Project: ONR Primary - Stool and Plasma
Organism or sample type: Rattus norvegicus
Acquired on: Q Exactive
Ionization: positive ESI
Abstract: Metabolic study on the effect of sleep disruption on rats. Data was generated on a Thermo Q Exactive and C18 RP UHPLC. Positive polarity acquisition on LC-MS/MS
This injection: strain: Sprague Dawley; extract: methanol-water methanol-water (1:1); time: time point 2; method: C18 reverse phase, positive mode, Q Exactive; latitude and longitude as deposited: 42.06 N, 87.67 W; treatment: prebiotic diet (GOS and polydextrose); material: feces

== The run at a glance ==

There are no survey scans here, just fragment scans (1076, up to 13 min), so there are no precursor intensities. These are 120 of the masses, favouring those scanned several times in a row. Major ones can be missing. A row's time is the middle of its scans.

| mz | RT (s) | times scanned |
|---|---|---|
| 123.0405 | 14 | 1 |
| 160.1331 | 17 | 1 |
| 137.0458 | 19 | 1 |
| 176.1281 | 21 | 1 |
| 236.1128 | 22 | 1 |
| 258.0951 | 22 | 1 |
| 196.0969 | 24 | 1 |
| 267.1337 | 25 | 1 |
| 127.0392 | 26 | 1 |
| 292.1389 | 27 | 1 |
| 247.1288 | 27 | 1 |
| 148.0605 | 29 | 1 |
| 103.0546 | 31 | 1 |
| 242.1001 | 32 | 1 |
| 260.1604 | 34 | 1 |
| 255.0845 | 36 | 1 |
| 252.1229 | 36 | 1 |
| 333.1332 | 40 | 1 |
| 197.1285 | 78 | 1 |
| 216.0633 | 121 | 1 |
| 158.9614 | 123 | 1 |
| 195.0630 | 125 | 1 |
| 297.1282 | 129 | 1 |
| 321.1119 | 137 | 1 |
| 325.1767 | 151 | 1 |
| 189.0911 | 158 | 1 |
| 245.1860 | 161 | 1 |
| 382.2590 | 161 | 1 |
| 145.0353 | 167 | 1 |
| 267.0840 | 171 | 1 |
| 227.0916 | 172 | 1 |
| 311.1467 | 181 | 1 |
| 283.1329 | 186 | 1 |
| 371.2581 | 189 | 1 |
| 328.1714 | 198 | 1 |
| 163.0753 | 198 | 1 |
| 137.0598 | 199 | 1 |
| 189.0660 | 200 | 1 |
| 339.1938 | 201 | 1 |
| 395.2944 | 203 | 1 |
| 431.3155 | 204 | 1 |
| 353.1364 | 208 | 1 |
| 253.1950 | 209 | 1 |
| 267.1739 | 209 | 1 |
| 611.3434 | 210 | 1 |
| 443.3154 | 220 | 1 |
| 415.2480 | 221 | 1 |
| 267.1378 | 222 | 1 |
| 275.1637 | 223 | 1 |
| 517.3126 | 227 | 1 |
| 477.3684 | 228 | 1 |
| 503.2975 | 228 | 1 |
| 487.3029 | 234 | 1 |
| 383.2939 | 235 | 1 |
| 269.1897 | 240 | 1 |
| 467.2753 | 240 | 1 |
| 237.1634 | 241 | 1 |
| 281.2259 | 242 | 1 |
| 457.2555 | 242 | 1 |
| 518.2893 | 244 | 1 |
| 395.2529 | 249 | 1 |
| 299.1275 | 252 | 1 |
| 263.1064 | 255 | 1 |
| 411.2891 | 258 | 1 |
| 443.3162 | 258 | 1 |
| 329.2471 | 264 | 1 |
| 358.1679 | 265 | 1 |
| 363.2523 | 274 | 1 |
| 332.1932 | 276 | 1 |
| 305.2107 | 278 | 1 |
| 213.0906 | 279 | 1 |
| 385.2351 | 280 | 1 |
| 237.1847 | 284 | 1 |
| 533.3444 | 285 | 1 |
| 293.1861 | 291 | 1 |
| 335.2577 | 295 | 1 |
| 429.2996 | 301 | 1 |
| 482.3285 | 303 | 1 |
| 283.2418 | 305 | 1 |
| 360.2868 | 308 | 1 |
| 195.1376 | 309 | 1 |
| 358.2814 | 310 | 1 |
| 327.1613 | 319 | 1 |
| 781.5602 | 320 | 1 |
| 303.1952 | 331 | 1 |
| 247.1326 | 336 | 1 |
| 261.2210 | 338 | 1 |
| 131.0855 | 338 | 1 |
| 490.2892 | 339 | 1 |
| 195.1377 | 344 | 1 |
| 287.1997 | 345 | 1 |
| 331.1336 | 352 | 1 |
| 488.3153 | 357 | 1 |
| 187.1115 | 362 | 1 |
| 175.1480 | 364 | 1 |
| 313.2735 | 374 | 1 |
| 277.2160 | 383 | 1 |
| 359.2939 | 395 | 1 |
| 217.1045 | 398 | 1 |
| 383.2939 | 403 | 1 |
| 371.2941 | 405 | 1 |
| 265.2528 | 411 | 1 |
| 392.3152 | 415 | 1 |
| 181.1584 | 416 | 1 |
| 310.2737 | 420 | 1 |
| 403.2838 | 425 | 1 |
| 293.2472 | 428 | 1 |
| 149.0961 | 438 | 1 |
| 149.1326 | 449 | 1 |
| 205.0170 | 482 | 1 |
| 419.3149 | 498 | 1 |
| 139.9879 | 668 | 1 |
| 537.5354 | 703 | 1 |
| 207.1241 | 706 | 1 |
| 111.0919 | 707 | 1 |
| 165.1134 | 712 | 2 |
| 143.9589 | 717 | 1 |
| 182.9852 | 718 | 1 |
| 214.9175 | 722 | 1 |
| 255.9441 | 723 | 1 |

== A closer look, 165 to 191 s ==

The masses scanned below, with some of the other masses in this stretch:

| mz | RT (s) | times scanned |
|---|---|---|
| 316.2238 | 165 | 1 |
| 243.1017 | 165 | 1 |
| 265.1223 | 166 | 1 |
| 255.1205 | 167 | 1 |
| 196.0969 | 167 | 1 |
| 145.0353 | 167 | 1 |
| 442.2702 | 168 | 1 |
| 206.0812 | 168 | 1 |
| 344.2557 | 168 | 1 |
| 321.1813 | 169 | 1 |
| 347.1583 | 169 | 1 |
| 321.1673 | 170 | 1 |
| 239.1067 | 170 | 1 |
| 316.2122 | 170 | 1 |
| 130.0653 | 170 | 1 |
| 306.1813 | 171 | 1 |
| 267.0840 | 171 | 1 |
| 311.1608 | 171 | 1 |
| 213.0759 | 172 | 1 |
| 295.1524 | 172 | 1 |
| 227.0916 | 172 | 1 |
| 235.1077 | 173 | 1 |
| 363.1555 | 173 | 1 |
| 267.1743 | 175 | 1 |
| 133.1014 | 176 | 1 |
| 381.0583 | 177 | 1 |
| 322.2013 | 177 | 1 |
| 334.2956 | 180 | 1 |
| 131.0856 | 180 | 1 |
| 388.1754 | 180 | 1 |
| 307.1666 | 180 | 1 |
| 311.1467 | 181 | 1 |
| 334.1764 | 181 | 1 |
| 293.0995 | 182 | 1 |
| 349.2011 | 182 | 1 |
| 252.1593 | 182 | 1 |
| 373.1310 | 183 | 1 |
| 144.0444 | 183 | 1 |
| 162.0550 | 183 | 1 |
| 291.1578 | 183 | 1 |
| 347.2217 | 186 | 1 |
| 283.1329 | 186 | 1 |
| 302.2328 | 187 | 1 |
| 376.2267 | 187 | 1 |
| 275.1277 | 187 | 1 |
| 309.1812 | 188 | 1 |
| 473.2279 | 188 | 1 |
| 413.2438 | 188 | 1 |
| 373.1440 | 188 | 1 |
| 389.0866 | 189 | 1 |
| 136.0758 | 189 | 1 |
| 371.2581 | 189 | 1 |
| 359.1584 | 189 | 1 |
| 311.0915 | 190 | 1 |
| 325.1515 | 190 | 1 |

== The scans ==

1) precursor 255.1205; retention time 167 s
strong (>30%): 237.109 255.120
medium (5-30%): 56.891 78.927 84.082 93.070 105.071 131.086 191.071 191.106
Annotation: Neutral losses: H2O to 237.109. Low-mass fragments fit 131.086 C10H11+, 93.070 C7H9+.

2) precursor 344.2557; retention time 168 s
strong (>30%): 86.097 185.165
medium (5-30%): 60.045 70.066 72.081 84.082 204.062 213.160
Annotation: Ion C17H34N3O4+, likely [M+H]+ of C17H33N3O4; structure open. Class: Polypeptides.
Chance of each structure for C17H33N3O4 [M+H]+: Val-Ile-Ile, CCC(C)C(NC(=O)C(NC(=O)C(N)C(C)C)C(C)CC)C(=O)O (0.06) | Val-Ile-Leu, CCC(C)C(NC(=O)C(N)C(C)C)C(=O)NC(CC(C)C)C(=O)O (0.04) | Val-Leu-Ile, CCC(C)C(NC(=O)C(CC(C)C)NC(=O)C(N)C(C)C)C(=O)O (0.03) | none of these (0.87)
Fragment ions: 213.160: C11H21N2O2+ | 185.165: C10H21N2O+ | 86.097: C5H12N+ | 84.082: C5H10N+ | 72.081: C4H10N+ | 70.066: C4H8N+ | 60.045: C2H6NO+

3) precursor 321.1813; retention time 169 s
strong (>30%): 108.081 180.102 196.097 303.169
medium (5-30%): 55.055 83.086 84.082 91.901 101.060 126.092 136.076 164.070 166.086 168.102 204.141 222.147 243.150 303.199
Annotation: Tentative composition C17H25N2O4+.
Fragment ions: 243.150: C15H19N2O+ | 196.097: C10H14NO3+ | 180.102: C10H14NO2+ | 168.102: C9H14NO2+ | 166.086: C9H12NO2+ | 136.076: C8H10NO+ | 126.092: C7H12NO+ | 108.081: C7H10N+ | 101.060: C5H9O2+ | 83.086: C6H11+ | 55.055: C4H7+

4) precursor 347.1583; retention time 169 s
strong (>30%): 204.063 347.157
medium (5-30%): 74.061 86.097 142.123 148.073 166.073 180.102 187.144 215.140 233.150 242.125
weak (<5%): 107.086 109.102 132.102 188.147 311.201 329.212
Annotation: Low-mass fragments fit 166.073 C6H8N5O+, 142.123 C8H16NO+, 132.102 C6H14NO2+, 109.102 C8H13+, 107.086 C8H11+, 86.097 C5H12N+, 74.061 C3H8NO+. Often a marker: 86.097 (leucine or isoleucine immonium); isomers are possible.

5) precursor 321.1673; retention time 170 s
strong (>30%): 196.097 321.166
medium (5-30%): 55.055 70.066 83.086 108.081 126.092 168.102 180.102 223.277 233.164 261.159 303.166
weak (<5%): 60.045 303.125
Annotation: Tentative composition C16H26NaO5+. This ion alone may not settle the call. Much of the strong signal is not assigned to this ion.

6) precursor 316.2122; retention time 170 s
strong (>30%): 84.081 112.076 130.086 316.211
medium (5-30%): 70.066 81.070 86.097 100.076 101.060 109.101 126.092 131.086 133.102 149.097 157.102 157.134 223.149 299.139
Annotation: Tentative composition C16H30NO5+.
Fragment ions: 316.211: C16H30NO5+ precursor | 157.102: C12H13+ | 149.097: C10H13O+ | 131.086: C10H11+ | 130.086: C6H12NO2+ | 126.092: C7H12NO+ | 112.076: C6H10NO+ | 109.101: C8H13+ | 101.060: C5H9O2+ | 100.076: C5H10NO+ | 86.097: C5H12N+ | 84.081: C5H10N+ | 81.070: C6H9+ | 70.066: C4H8N+

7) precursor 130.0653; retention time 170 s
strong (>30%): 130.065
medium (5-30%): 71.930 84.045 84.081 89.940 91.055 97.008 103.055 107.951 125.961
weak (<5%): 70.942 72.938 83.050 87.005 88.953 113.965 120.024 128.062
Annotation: Tentative composition C9H8N+. This scan alone may not settle the call.

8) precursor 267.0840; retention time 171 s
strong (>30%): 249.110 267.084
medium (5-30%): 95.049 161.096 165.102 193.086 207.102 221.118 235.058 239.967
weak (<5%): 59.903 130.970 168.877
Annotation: Tentative composition C11H16NaO6+. This ion alone may not settle the call.

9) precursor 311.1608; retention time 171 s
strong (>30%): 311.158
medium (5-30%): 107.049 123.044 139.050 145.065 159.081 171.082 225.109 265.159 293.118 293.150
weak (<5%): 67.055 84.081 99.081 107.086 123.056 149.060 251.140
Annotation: Neutral losses: H2O to 293.150, C2H4O2 to 251.140. Low-mass fragments fit 139.050 C6H7N2O2+, 123.056 C6H7N2O+, 123.044 C7H7O2+, 107.086 C8H11+, 107.049 C7H7O+, 99.081 C6H11O+, 84.081 C5H10N+. Often a marker: 84.081 (lysine or pipecolate immonium); isomers are possible.

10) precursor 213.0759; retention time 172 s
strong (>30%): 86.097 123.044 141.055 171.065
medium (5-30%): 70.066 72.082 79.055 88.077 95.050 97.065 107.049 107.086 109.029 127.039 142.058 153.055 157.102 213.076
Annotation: Neutral losses: C2H2O to 171.065, C2H4O2 to 153.055. Low-mass fragments fit 153.055 C8H9O3+, 141.055 C7H9O3+, 127.039 C6H7O3+, 123.044 C7H7O2+, 109.029 C6H5O2+, 107.086 C8H11+, 107.049 C7H7O+, 97.065 C6H9O+, 95.050 C6H7O+, 79.055 C6H7+, 70.066 C4H8N+. Often a marker: 70.066 (proline immonium); isomers are possible.

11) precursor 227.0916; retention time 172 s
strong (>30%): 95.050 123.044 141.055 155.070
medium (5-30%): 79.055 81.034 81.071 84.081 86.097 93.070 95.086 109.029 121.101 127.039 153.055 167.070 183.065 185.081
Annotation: Composition C11H15O5+; not identified further.
Fragment ions: 185.081: C9H13O4+ | 183.065: C9H11O4+ | 167.070: C9H11O3+ | 155.070: C8H11O3+ | 153.055: C8H9O3+ | 141.055: C7H9O3+ | 127.039: C6H7O3+ | 123.044: C7H7O2+ | 121.101: C9H13+ | 109.029: C6H5O2+ | 95.086: C7H11+ | 95.050: C6H7O+ | 93.070: C7H9+ | 81.071: C6H9+ | 81.034: C5H5O+ | 79.055: C6H7+

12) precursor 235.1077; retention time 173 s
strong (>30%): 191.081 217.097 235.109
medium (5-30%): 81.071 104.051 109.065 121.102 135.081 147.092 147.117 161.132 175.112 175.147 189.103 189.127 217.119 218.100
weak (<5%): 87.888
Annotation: Tentatively 4-(2-hydroxyethyl)-6,7-dimethyl-1H-quinoxaline-2,3-dione, Cc1cc2[nH]c(=O)c(=O)n(CCO)c2cc1C (C12H14N2O3, [M+H]+).
Chance of each structure for C12H14N2O3 [M+H]+: 4-(2-hydroxyethyl)-6,7-dimethyl-1H-quinoxaline-2,3-dione, Cc1cc2[nH]c(=O)c(=O)n(CCO)c2cc1C (0.52) | none of these (0.48)
Fragment ions: 235.109: C12H15N2O3+ precursor | 217.097: C12H13N2O2+ | 191.081: C10H11N2O2+ | 189.103: C11H13N2O+ | 147.117: C11H15+ | 147.092: C9H11N2+ | 135.081: C9H11O+ | 121.102: C9H13+ | 109.065: C7H9O+ | 81.071: C6H9+

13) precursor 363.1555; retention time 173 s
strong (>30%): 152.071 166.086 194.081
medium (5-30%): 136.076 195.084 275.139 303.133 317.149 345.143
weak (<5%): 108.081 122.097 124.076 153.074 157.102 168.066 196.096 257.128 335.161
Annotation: Tentative composition C18H23N2O6+.
Fragment ions: 317.149: C17H21N2O4+ | 275.139: C15H19N2O3+ | 194.081: C10H12NO3+ | 166.086: C9H12NO2+ | 152.071: C8H10NO2+ | 136.076: C8H10NO+

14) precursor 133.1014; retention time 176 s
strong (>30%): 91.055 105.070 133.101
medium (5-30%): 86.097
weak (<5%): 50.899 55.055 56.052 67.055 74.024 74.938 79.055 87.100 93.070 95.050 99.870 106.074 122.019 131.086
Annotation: Neutral losses: C2H4 to 105.070, C3H6 to 91.055. Low-mass fragments fit 105.070 C8H9+, 91.055 C7H7+. Often a marker: 91.055 (benzyl or tropylium); isomers are possible.

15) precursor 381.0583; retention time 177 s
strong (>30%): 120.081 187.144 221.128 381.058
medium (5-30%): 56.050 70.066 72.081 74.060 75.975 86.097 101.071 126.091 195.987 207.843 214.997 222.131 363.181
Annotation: Low-mass fragments fit 126.091 C7H12NO+, 120.081 C8H10N+, 101.071 C4H9N2O+, 86.097 C5H12N+, 74.060 C3H8NO+, 72.081 C4H10N+. Often a marker: 120.081 (phenylalanine immonium), 86.097 (leucine or isoleucine immonium); isomers are possible.

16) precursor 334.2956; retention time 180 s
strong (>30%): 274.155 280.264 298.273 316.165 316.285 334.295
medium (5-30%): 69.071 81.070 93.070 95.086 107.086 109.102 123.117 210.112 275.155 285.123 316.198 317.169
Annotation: Neutral losses: H2O to 316.285, 3 H2O to 280.264. Low-mass fragments fit 123.117 C9H15+, 109.102 C8H13+, 107.086 C8H11+, 95.086 C7H11+, 93.070 C7H9+, 81.070 C6H9+.

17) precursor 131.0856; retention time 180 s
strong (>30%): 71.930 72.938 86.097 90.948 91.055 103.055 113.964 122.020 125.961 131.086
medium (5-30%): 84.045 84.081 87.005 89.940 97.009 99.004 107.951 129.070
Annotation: Neutral losses: C2H4 to 103.055. Low-mass fragments fit 129.070 C10H9+, 103.055 C8H7+, 91.055 C7H7+. Often a marker: 91.055 (benzyl or tropylium); isomers are possible.

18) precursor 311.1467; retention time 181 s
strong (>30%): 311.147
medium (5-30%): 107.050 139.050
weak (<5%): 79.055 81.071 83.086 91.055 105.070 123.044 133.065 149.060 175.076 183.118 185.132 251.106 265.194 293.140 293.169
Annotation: Low-mass fragments fit 139.050 C6H7N2O2+, 107.050 C7H7O+, 105.070 C8H9+, 83.086 C6H11+, 79.055 C6H7+.

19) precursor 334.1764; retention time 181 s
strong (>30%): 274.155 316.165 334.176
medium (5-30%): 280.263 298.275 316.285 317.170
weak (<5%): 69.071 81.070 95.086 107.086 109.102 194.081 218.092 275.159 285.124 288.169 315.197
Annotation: Tentative composition C17H24N3O4+.
Fragment ions: 334.176: C17H24N3O4+ precursor | 316.165: C17H22N3O3+ | 274.155: C15H20N3O2+ | 218.092: C11H12N3O2+ | 194.081: C10H12NO3+ | 109.102: C8H13+ | 95.086: C7H11+ | 81.070: C6H9+

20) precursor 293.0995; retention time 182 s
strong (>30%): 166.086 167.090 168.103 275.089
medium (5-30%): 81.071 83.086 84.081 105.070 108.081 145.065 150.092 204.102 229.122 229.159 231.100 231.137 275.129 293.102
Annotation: Neutral losses: H2O to 275.089. Low-mass fragments fit 150.092 C9H12NO+, 108.081 C7H10N+, 105.070 C8H9+, 84.081 C5H10N+. Often a marker: 84.081 (lysine or pipecolate immonium); isomers are possible.

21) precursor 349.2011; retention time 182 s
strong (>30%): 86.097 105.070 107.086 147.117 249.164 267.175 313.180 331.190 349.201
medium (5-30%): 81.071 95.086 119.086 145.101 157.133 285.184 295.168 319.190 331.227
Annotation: Neutral losses: H2O to 331.190, 2 H2O to 313.180. Low-mass fragments fit 157.133 C8H17N2O+, 147.117 C11H15+, 145.101 C11H13+, 119.086 C9H11+, 107.086 C8H11+, 105.070 C8H9+, 95.086 C7H11+, 86.097 C5H12N+. Often a marker: 86.097 (leucine or isoleucine immonium); isomers are possible.

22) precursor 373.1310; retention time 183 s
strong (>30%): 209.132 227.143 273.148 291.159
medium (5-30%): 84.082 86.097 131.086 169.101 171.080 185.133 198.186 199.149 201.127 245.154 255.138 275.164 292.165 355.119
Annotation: Low-mass fragments fit 171.080 C12H11O+, 169.101 C13H13+, 131.086 C10H11+, 86.097 C5H12N+. Often a marker: 86.097 (leucine or isoleucine immonium); isomers are possible. Tentative formulas, best first: C20H22ClN2O3+, score 0.17.

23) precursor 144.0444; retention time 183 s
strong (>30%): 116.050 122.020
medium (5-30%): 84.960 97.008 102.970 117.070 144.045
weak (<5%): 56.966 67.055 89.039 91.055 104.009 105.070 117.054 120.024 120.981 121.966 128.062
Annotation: Composition C9H6NO+; not identified further. Much of the strong signal is not assigned to this ion.

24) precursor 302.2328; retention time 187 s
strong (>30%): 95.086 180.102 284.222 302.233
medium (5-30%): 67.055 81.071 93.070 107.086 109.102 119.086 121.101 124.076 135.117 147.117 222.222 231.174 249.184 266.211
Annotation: Tentative composition C16H32NO4+.
Fragment ions: 302.233: C16H32NO4+ precursor | 284.222: C16H30NO3+ | 266.211: C16H28NO2+ | 231.174: C16H23O+ | 222.222: C15H28N+ | 147.117: C11H15+ | 135.117: C10H15+ | 124.076: C7H10NO+ | 121.101: C9H13+ | 119.086: C9H11+ | 109.102: C8H13+ | 107.086: C8H11+ | 95.086: C7H11+ | 93.070: C7H9+ | 81.071: C6H9+ | 67.055: C5H7+

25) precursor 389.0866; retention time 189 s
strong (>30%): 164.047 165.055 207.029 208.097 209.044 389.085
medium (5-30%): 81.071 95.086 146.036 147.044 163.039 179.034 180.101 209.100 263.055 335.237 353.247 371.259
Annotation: Ion C19H17O9+, likely [M+H]+ of C19H16O9; structure open. Class: Coumarinolignans.
Chance of each structure for C19H16O9 [M+H]+: COc1cc2ccc(=O)oc2c2c1OC(CO)C(c1cc(O)c(O)c(O)c1)O2 (in silico) (0.09) | COc1cc2ccc(=O)oc2c2c1OC(c1cc(O)c(O)c(O)c1)C(CO)O2 (in silico) (0.06) | none of these (0.85)
Fragment ions: 389.085: C19H17O9+ precursor | 263.055: C13H11O6+ | 209.044: C10H9O5+ | 207.029: C10H7O5+ | 179.034: C9H7O4+ | 165.055: C9H9O3+ | 164.047: C9H8O3+• | 163.039: C9H7O3+ | 147.044: C9H7O2+ | 146.036: C9H6O2+• | 95.086: C7H11+ | 81.071: C6H9+

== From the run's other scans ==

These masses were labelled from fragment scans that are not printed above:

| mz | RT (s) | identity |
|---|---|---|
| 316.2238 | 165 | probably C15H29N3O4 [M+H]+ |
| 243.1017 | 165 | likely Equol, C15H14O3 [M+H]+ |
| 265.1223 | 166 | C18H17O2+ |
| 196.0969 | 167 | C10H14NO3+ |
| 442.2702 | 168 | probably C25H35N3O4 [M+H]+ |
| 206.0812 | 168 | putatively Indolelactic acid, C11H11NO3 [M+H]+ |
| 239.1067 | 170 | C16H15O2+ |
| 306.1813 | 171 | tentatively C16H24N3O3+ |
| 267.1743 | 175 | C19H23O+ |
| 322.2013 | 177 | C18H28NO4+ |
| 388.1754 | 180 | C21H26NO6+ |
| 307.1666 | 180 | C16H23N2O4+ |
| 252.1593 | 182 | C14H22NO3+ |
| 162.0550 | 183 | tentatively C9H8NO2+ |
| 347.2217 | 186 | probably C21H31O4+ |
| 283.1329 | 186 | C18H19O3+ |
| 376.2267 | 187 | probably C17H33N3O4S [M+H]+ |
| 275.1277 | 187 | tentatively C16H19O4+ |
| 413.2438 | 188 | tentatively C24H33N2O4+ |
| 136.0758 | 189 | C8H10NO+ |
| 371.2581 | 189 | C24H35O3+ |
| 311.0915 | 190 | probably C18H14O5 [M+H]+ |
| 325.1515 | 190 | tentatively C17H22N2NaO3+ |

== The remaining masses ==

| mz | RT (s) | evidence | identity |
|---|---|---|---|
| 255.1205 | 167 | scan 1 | unassigned |
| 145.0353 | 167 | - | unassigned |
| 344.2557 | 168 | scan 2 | probably C17H33N3O4 [M+H]+ |
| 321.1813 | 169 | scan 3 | tentatively C17H25N2O4+ |
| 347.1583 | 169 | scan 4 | unassigned |
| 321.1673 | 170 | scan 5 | tentatively C16H26NaO5+ (the spectrum may be mixed) |
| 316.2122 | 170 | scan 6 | tentatively C16H30NO5+ |
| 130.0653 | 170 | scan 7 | tentatively C9H8N+ |
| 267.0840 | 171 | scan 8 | tentatively C11H16NaO6+ |
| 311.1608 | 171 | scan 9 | unassigned |
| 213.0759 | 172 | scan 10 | unassigned |
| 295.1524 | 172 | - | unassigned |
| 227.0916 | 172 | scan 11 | C11H15O5+ |
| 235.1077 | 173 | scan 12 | tentatively 4-(2-hydroxyethyl)-6,7-dimethyl-1H-quinoxaline-2,3-dione, C12H14N2O3 [M+H]+ |
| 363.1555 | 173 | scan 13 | tentatively C18H23N2O6+ |
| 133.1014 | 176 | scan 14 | unassigned |
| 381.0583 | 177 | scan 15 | unassigned |
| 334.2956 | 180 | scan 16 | unassigned |
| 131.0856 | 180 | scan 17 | unassigned |
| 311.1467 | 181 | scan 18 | unassigned |
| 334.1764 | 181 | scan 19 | tentatively C17H24N3O4+ |
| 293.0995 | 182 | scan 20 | unassigned |
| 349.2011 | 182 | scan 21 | unassigned |
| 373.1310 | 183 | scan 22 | unassigned |
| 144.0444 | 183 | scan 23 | probably C9H6NO+ (the spectrum may be mixed) |
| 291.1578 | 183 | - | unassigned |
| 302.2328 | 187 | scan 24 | tentatively C16H32NO4+ |
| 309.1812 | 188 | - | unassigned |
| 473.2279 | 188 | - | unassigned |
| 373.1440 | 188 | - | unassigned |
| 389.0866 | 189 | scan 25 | probably C19H16O9 [M+H]+ |
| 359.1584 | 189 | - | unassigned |